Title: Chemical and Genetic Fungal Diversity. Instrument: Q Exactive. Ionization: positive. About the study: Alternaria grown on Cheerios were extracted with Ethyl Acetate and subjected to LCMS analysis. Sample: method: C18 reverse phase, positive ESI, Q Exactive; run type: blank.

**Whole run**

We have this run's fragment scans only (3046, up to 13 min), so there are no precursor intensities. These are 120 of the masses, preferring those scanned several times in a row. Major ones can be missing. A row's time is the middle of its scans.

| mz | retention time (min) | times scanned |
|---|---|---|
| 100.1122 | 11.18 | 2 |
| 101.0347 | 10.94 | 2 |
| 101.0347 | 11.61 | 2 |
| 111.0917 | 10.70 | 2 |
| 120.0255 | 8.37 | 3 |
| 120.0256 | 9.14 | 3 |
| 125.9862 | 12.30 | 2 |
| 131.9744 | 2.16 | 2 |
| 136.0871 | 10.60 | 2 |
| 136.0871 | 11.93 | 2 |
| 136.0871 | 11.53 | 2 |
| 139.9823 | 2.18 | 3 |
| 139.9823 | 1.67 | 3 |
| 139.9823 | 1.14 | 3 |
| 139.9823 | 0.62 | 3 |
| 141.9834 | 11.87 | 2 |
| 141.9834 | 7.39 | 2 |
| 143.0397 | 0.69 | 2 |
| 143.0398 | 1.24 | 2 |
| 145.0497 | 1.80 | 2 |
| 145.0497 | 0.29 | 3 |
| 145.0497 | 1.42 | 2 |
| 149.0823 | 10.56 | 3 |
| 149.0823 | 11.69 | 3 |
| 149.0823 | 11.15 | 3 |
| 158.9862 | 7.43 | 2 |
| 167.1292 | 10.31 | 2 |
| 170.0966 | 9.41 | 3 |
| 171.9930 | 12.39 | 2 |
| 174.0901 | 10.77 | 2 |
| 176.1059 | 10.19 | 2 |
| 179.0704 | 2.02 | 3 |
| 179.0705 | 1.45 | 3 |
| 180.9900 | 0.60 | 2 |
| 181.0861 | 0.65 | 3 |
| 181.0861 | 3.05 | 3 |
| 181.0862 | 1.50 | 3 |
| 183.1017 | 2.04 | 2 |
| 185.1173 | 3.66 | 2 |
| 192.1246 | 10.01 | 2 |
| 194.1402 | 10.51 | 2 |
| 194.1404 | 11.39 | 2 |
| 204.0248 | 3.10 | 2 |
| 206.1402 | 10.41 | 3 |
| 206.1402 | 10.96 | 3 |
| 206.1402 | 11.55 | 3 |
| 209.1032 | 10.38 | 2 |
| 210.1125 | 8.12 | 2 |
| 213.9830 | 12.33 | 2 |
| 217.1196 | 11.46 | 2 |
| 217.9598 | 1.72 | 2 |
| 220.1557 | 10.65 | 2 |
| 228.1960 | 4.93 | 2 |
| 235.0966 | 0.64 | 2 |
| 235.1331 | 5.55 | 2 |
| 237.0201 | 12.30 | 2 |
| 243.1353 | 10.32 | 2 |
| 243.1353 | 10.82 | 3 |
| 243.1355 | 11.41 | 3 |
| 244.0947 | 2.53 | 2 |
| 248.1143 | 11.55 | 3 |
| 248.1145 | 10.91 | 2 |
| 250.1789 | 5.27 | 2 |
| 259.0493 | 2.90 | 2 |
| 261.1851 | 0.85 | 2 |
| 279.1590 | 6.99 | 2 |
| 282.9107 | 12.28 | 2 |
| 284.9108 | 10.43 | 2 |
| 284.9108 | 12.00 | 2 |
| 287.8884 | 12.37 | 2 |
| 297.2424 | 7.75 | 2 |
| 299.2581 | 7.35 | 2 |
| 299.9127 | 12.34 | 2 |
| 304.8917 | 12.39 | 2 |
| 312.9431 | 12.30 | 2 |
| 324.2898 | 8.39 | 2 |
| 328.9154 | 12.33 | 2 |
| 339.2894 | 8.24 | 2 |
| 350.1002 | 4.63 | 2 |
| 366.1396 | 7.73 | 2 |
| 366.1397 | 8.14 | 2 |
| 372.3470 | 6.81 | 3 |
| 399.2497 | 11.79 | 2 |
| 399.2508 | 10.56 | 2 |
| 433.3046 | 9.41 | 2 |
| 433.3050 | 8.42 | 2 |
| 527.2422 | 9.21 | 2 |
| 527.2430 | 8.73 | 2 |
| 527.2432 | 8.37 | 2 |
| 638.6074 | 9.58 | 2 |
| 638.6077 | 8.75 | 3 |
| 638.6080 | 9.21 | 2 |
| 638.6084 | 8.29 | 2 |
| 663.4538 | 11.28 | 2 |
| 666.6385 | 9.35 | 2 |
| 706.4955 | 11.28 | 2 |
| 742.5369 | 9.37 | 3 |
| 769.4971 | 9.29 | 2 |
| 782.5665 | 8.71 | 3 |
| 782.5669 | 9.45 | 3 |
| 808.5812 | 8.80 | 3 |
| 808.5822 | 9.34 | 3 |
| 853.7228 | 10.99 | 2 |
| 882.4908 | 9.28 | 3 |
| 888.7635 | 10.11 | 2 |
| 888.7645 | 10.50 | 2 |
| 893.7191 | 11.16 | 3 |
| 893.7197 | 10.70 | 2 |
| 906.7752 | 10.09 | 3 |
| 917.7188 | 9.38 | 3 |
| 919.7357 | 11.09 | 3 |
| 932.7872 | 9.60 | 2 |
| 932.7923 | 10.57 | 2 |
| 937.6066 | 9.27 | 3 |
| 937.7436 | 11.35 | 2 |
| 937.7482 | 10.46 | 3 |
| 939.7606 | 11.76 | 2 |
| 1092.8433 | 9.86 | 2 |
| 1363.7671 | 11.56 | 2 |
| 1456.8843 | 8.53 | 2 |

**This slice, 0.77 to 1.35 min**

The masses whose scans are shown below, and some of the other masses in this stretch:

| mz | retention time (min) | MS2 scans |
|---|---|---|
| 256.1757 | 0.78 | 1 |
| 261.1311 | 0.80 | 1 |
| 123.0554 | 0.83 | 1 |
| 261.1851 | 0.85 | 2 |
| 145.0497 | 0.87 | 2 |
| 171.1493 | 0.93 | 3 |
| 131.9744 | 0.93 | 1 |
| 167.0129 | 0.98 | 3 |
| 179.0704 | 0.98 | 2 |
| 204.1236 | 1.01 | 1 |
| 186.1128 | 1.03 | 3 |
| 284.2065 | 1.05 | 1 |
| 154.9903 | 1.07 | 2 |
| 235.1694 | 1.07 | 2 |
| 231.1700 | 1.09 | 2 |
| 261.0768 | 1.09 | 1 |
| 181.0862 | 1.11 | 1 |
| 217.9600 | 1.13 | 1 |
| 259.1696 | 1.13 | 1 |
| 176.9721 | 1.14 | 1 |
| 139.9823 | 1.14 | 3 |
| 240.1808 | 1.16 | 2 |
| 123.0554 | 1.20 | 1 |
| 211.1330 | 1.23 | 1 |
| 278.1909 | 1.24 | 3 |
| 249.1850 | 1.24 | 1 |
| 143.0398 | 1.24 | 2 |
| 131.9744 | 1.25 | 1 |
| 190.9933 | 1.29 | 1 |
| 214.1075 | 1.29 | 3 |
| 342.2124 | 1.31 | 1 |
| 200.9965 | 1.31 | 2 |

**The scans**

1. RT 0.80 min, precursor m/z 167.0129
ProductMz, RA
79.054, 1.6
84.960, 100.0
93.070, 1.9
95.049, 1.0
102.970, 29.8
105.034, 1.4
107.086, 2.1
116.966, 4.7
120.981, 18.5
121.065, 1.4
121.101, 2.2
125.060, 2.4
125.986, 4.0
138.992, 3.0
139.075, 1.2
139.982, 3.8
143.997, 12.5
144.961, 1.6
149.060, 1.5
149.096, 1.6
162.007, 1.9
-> Reads as inorganic or metal-containing ion.

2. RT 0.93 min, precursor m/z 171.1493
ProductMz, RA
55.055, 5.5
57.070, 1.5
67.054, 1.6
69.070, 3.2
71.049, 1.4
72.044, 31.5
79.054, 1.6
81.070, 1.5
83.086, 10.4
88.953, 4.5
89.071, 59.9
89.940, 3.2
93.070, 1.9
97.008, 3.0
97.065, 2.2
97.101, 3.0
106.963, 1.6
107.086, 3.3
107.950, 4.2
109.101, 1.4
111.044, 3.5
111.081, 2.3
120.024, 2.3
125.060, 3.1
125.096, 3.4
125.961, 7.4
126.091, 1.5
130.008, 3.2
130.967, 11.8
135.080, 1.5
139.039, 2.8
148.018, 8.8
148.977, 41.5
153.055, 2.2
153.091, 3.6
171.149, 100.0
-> The ion is C9H19N2O+.
Annotated peaks: 55.055 C4H7+ (loss of C5H12N2O); 69.070 C5H9+ (loss of C4H10N2O); 72.044 C3H6NO+ (loss of C6H13N); 83.086 C6H11+ (loss of C3H8N2O); 89.071 C3H9N2O+ (loss of C6H10); 97.101 C7H13+ (loss of C2H6N2O); 107.086 C8H11+; 125.096 C8H13O+ (loss of CH6N2); 171.149 C9H19N2O+ (precursor)
Structure candidates for C9H18N2O [M+H]+, most likely first: 3-Cyclohexyl-1,1-dimethylurea, CN(C)C(=O)NC1CCCCC1 (0.18); not listed (0.82)

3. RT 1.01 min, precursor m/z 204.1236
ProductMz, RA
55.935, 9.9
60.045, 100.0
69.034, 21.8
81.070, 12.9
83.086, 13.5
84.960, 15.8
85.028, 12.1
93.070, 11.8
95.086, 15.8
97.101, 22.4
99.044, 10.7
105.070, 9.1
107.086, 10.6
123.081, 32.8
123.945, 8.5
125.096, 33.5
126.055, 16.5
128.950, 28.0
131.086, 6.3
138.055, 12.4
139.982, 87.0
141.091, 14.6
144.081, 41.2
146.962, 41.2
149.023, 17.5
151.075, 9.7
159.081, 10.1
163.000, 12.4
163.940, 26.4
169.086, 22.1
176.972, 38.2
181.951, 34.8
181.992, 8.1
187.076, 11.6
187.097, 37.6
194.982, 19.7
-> The ion is C9H18NO4+.
Annotated peaks: 69.034 C4H5O+ (loss of C5H13NO3); 81.070 C6H9+ (loss of C3H9NO4); 83.086 C6H11+ (loss of C3H7NO4); 85.028 C4H5O2+ (loss of C5H13NO2); 93.070 C7H9+; 95.086 C7H11+ (loss of C2H7NO4); 97.101 C7H13+ (loss of C2H5NO4); 99.044 C5H7O2+ (loss of C4H11NO2); 105.070 C8H9+; 107.086 C8H11+; 123.081 C8H11O+; 125.096 C8H13O+ (loss of CH5NO3); 141.091 C8H13O2+ (loss of CH5NO2); 151.075 C9H11O2+ (loss of 2 H2O + NH3); 169.086 C9H13O3+ (loss of H2O + NH3); 187.097 C9H15O4+ (loss of NH3)

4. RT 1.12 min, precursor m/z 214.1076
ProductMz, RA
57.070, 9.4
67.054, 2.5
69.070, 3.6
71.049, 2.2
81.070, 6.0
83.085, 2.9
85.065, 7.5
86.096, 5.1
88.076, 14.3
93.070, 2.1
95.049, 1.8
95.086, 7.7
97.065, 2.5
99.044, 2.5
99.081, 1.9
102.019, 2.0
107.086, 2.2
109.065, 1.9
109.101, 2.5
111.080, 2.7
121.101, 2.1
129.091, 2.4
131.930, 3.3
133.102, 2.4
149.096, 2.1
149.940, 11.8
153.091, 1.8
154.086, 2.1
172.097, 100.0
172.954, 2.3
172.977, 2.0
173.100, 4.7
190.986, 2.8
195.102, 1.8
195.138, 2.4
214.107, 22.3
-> Likely formula C10H15NO4 ([M+H]+, ion C10H16NO4+).
Annotated peaks: 57.070 C4H9+ (loss of C6H7NO4); 81.070 C6H9+ (loss of C4H7NO4); 85.065 C5H9O+ (loss of C5H7NO3); 86.096 C5H12N+ (loss of C5H4O4); 88.076 C4H10NO+ (loss of C6H6O3); 95.086 C7H11+ (loss of C3H5NO4); 172.097 C8H14NO3+ (loss of C2H2O); 214.107 C10H16NO4+ (precursor)

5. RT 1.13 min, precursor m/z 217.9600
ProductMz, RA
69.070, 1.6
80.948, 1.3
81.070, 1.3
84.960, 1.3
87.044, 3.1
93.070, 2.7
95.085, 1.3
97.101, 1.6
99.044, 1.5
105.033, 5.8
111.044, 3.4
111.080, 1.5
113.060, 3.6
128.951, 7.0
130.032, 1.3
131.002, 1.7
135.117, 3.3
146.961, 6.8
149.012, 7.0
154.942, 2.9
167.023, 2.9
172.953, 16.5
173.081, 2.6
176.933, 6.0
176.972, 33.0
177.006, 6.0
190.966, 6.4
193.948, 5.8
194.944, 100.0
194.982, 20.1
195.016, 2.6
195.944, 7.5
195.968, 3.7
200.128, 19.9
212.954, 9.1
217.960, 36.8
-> Reads as inorganic or metal-containing ion.

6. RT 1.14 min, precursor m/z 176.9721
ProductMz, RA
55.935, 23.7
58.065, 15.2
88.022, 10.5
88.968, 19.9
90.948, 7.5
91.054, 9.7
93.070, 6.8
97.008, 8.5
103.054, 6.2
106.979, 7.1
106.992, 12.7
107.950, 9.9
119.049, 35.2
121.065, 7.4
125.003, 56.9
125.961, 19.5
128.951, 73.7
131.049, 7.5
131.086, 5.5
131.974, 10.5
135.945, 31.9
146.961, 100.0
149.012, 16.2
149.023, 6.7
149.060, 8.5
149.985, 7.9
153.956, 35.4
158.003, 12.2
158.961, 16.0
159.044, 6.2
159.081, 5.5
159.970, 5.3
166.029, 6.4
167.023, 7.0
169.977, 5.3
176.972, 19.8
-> Reads as inorganic or metal-containing ion.

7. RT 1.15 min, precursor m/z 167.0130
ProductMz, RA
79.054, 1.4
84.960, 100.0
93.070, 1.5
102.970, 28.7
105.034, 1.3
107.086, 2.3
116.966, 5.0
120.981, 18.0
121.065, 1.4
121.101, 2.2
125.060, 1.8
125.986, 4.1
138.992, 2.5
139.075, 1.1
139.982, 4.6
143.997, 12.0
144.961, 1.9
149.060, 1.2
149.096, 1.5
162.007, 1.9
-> Reads as inorganic or metal-containing ion.

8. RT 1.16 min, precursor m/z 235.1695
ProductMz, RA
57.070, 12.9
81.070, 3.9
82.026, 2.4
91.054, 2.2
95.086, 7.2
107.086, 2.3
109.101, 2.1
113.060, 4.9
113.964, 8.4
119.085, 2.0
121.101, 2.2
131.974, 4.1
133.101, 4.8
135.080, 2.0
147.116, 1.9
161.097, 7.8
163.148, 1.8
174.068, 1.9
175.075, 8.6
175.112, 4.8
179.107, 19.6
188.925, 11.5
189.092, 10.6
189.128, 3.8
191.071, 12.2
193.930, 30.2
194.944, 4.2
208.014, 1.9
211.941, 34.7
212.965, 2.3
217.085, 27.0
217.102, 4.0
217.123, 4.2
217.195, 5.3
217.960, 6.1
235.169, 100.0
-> The ion is C15H23O2+. This scan alone may not settle the call.

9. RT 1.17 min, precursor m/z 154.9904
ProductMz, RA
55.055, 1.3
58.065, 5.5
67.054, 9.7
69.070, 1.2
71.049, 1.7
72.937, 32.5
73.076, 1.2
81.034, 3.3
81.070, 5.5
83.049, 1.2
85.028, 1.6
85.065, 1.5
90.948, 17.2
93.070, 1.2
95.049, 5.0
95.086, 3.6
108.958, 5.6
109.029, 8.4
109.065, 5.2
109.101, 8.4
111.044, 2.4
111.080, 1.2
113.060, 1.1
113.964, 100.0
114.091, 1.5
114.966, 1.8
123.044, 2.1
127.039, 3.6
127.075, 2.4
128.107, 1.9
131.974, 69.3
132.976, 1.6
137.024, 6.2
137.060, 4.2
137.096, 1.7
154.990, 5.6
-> Reads as inorganic or metal-containing ion.

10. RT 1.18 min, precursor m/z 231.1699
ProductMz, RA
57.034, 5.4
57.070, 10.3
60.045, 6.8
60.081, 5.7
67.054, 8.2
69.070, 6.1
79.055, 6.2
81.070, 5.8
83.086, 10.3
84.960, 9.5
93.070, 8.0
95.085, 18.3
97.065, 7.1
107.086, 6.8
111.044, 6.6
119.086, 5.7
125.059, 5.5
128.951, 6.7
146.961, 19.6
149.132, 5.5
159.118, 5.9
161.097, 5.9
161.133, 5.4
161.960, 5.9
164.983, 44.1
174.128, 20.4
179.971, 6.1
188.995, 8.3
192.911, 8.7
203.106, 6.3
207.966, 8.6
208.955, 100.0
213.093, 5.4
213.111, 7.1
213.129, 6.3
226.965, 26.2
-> The ion is C11H23N2O3+. This scan alone may not settle the call.

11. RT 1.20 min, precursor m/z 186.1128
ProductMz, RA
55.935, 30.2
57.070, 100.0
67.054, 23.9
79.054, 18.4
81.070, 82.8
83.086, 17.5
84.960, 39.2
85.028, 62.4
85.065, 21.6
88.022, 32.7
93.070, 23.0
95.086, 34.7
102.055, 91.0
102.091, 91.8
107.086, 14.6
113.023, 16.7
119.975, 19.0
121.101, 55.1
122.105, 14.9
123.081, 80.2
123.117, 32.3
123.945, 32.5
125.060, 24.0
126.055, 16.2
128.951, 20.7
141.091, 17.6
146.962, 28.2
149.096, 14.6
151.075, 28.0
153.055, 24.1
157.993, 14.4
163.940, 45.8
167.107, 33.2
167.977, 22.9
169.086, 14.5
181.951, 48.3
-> Best ion formula, uncertain: C9H16NO3+.
Annotated peaks: 57.070 C4H9+ (loss of C5H7NO3); 67.054 C5H7+ (loss of C4H9NO3); 79.054 C6H7+ (loss of C3H9NO3); 81.070 C6H9+ (loss of C3H7NO3); 83.086 C6H11+ (loss of C3H5NO3); 85.028 C4H5O2+ (loss of C5H11NO); 85.065 C5H9O+ (loss of C4H7NO2); 93.070 C7H9+ (loss of C2H7NO3); 95.086 C7H11+ (loss of C2H5NO3); 102.055 C4H8NO2+ (loss of C5H8O); 102.091 C5H12NO+ (loss of C4H4O2); 107.086 C8H11+ (loss of CH5NO3); 113.023 C5H5O3+ (loss of C4H11N); 123.081 C8H11O+ (loss of CH5NO2); 125.060 C7H9O2+ (loss of C2H7NO); 126.055 C6H8NO2+ (loss of C3H8O); 141.091 C8H13O2+ (loss of CH3NO); 151.075 C9H11O2+ (loss of H2O + NH3); 169.086 C9H13O3+ (loss of NH3)

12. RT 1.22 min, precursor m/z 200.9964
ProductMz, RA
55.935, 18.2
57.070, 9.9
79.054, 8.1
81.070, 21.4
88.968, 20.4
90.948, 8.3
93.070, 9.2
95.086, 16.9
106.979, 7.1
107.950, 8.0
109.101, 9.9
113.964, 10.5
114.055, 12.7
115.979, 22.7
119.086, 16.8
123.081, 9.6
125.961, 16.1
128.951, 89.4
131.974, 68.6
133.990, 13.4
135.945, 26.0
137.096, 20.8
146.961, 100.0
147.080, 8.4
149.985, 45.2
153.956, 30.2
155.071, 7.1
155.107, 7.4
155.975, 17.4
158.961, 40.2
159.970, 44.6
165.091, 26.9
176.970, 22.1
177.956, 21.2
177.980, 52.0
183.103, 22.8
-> Reads as inorganic or metal-containing ion.

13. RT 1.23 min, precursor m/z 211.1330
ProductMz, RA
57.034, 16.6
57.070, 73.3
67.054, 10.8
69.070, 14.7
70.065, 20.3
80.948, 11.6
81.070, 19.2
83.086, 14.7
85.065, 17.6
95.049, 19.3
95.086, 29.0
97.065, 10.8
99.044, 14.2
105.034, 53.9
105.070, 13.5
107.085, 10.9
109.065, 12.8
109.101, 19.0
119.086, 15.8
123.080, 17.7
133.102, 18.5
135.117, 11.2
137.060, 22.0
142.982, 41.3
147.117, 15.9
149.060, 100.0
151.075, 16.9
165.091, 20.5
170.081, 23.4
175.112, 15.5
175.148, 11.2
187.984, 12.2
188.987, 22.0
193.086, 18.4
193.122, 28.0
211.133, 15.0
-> Mass differences fit H2O to 193.122, 2 H2O to 175.112, C2H6O to 165.091, CH2O2 + H2O to 147.117. By mass alone: 147.117 C11H15+, 135.117 C10H15+, 133.102 C10H13+, 123.080 C8H11O+, 119.086 C9H11+, 109.101 C8H13+, 109.065 C7H9O+, 107.085 C8H11+, 105.070 C8H9+, 99.044 C5H7O2+, 97.065 C6H9O+, 95.086 C7H11+, 95.049 C6H7O+, 85.065 C5H9O+, 83.086 C6H11+, 81.070 C6H9+, 69.070 C5H9+, 67.054 C5H7+, 57.070 C4H9+, 57.034 C3H5O+.

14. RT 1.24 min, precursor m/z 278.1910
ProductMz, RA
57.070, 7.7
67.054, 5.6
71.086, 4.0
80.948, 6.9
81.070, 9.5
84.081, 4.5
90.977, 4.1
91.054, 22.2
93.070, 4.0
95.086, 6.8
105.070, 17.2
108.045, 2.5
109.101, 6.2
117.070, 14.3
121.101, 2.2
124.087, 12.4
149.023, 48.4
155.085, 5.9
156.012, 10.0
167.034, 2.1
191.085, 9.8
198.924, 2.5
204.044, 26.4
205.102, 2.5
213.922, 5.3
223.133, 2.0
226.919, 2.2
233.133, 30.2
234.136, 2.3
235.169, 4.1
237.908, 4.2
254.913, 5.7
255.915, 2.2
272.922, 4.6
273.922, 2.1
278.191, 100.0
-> The ion is C20H24N+. Class: Dibenzocycloheptenes.
Annotated peaks: 57.070 C4H9+; 67.054 C5H7+; 71.086 C5H11+; 81.070 C6H9+ (loss of C14H15N); 84.081 C5H10N+ (loss of C15H14); 91.054 C7H7+ (loss of C13H17N); 93.070 C7H9+ (loss of C13H15N); 95.086 C7H11+ (loss of C13H13N); 105.070 C8H9+ (loss of C12H15N); 109.101 C8H13+ (loss of C12H11N); 117.070 C9H9+ (loss of C11H15N); 121.101 C9H13+ (loss of C11H11N); 155.085 C12H11+ (loss of C8H13N); 191.085 C15H11+ (loss of C5H13N); 233.133 C18H17+ (loss of C2H7N); 278.191 C20H24N+ (precursor)

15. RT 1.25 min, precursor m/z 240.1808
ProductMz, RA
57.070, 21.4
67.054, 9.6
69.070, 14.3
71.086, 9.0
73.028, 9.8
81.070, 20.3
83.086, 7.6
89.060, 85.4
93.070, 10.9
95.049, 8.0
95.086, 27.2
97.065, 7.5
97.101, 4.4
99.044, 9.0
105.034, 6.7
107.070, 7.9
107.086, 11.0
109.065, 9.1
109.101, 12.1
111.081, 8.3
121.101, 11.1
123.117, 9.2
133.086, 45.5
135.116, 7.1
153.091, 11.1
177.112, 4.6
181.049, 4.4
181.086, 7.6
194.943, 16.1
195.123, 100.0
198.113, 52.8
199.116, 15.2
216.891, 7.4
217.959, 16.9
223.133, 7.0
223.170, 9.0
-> Likely formula C10H22O5 ([M+NH4]+, ion C10H26NO5+).
Annotated peaks: 57.070 C4H9+; 67.054 C5H7+; 69.070 C5H9+; 71.086 C5H11+; 73.028 C3H5O2+; 81.070 C6H9+; 83.086 C6H11+; 89.060 C4H9O2+; 93.070 C7H9+; 95.049 C6H7O+; 95.086 C7H11+; 97.065 C6H9O+; 97.101 C7H13+; 99.044 C5H7O2+; 107.070 C4H11O3+ (loss of C6H15NO2); 107.086 C8H11+; 109.065 C7H9O+; 109.101 C8H13+; 111.081 C7H11O+; 121.101 C9H13+; 123.117 C9H15+; 177.112 C8H17O4+; 195.123 C8H19O5+ (loss of C2H7N)
Structure candidates for C10H22O5 [M+NH4]+, most likely first: 3,6,9,12-Tetraoxatetradecan-1-ol, CCOCCOCCOCCOCCO (0.19); not listed (0.81)

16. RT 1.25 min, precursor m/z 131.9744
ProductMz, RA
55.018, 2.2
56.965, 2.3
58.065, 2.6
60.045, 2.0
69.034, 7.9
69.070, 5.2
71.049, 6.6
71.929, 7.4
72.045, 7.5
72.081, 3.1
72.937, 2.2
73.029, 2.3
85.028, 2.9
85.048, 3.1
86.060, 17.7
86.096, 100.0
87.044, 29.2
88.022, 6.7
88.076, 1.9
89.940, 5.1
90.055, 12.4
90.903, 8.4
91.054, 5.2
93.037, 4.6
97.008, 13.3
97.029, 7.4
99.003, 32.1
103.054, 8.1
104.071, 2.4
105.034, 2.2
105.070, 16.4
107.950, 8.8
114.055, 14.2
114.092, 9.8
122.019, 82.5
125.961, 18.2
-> Unknown.

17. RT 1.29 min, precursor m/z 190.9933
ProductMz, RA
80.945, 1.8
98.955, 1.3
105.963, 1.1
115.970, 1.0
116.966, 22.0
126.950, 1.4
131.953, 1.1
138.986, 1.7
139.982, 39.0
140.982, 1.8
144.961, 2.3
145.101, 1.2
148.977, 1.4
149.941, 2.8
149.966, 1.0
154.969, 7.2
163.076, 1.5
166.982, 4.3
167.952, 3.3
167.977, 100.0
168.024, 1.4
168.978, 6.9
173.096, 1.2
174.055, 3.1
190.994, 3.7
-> Reads as inorganic or metal-containing ion.

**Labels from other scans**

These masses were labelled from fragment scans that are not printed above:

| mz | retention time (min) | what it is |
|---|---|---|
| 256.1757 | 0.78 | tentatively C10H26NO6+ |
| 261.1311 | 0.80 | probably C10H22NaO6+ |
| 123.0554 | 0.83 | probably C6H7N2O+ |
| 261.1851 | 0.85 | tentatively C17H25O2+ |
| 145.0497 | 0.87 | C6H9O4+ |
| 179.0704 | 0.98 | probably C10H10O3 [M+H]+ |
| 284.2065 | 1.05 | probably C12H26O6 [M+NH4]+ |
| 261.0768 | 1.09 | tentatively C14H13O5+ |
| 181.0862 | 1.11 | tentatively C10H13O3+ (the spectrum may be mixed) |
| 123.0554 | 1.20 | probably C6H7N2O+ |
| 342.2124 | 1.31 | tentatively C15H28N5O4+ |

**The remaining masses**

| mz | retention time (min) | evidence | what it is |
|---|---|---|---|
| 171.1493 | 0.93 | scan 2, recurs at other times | C9H19N2O+ (perhaps background, or a peak's tail) |
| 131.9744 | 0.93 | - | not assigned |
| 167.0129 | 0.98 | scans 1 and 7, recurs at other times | probably an inorganic or metal-containing ion (perhaps background, or a peak's tail) |
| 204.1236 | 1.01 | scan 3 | C9H18NO4+ |
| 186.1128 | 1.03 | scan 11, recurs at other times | tentatively C9H16NO3+ (perhaps background, or a peak's tail) |
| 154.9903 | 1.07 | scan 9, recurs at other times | probably an inorganic or metal-containing ion (perhaps background, or a peak's tail) |
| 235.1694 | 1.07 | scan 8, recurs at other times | probably C15H23O2+ (perhaps background, or a peak's tail) |
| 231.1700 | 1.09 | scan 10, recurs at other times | probably C11H23N2O3+ (perhaps background, or a peak's tail) |
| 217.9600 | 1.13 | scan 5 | probably an inorganic or metal-containing ion |
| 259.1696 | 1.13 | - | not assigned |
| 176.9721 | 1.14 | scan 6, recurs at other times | probably an inorganic or metal-containing ion (perhaps background, or a peak's tail) |
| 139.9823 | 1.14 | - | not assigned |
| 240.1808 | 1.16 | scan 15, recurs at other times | probably C10H22O5 [M+NH4]+ (perhaps background, or a peak's tail) |
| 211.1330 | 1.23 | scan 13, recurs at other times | not assigned (perhaps background, or a peak's tail) |
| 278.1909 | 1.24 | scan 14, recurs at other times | C20H24N+ (perhaps background, or a peak's tail) |
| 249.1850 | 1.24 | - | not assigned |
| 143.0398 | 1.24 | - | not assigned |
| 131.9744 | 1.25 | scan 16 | not assigned |
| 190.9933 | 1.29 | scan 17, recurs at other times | probably an inorganic or metal-containing ion (perhaps background, or a peak's tail) |
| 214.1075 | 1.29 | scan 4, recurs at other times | probably C10H15NO4 [M+H]+ (perhaps background, or a peak's tail) |
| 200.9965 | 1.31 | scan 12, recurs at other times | probably an inorganic or metal-containing ion (perhaps background, or a peak's tail) |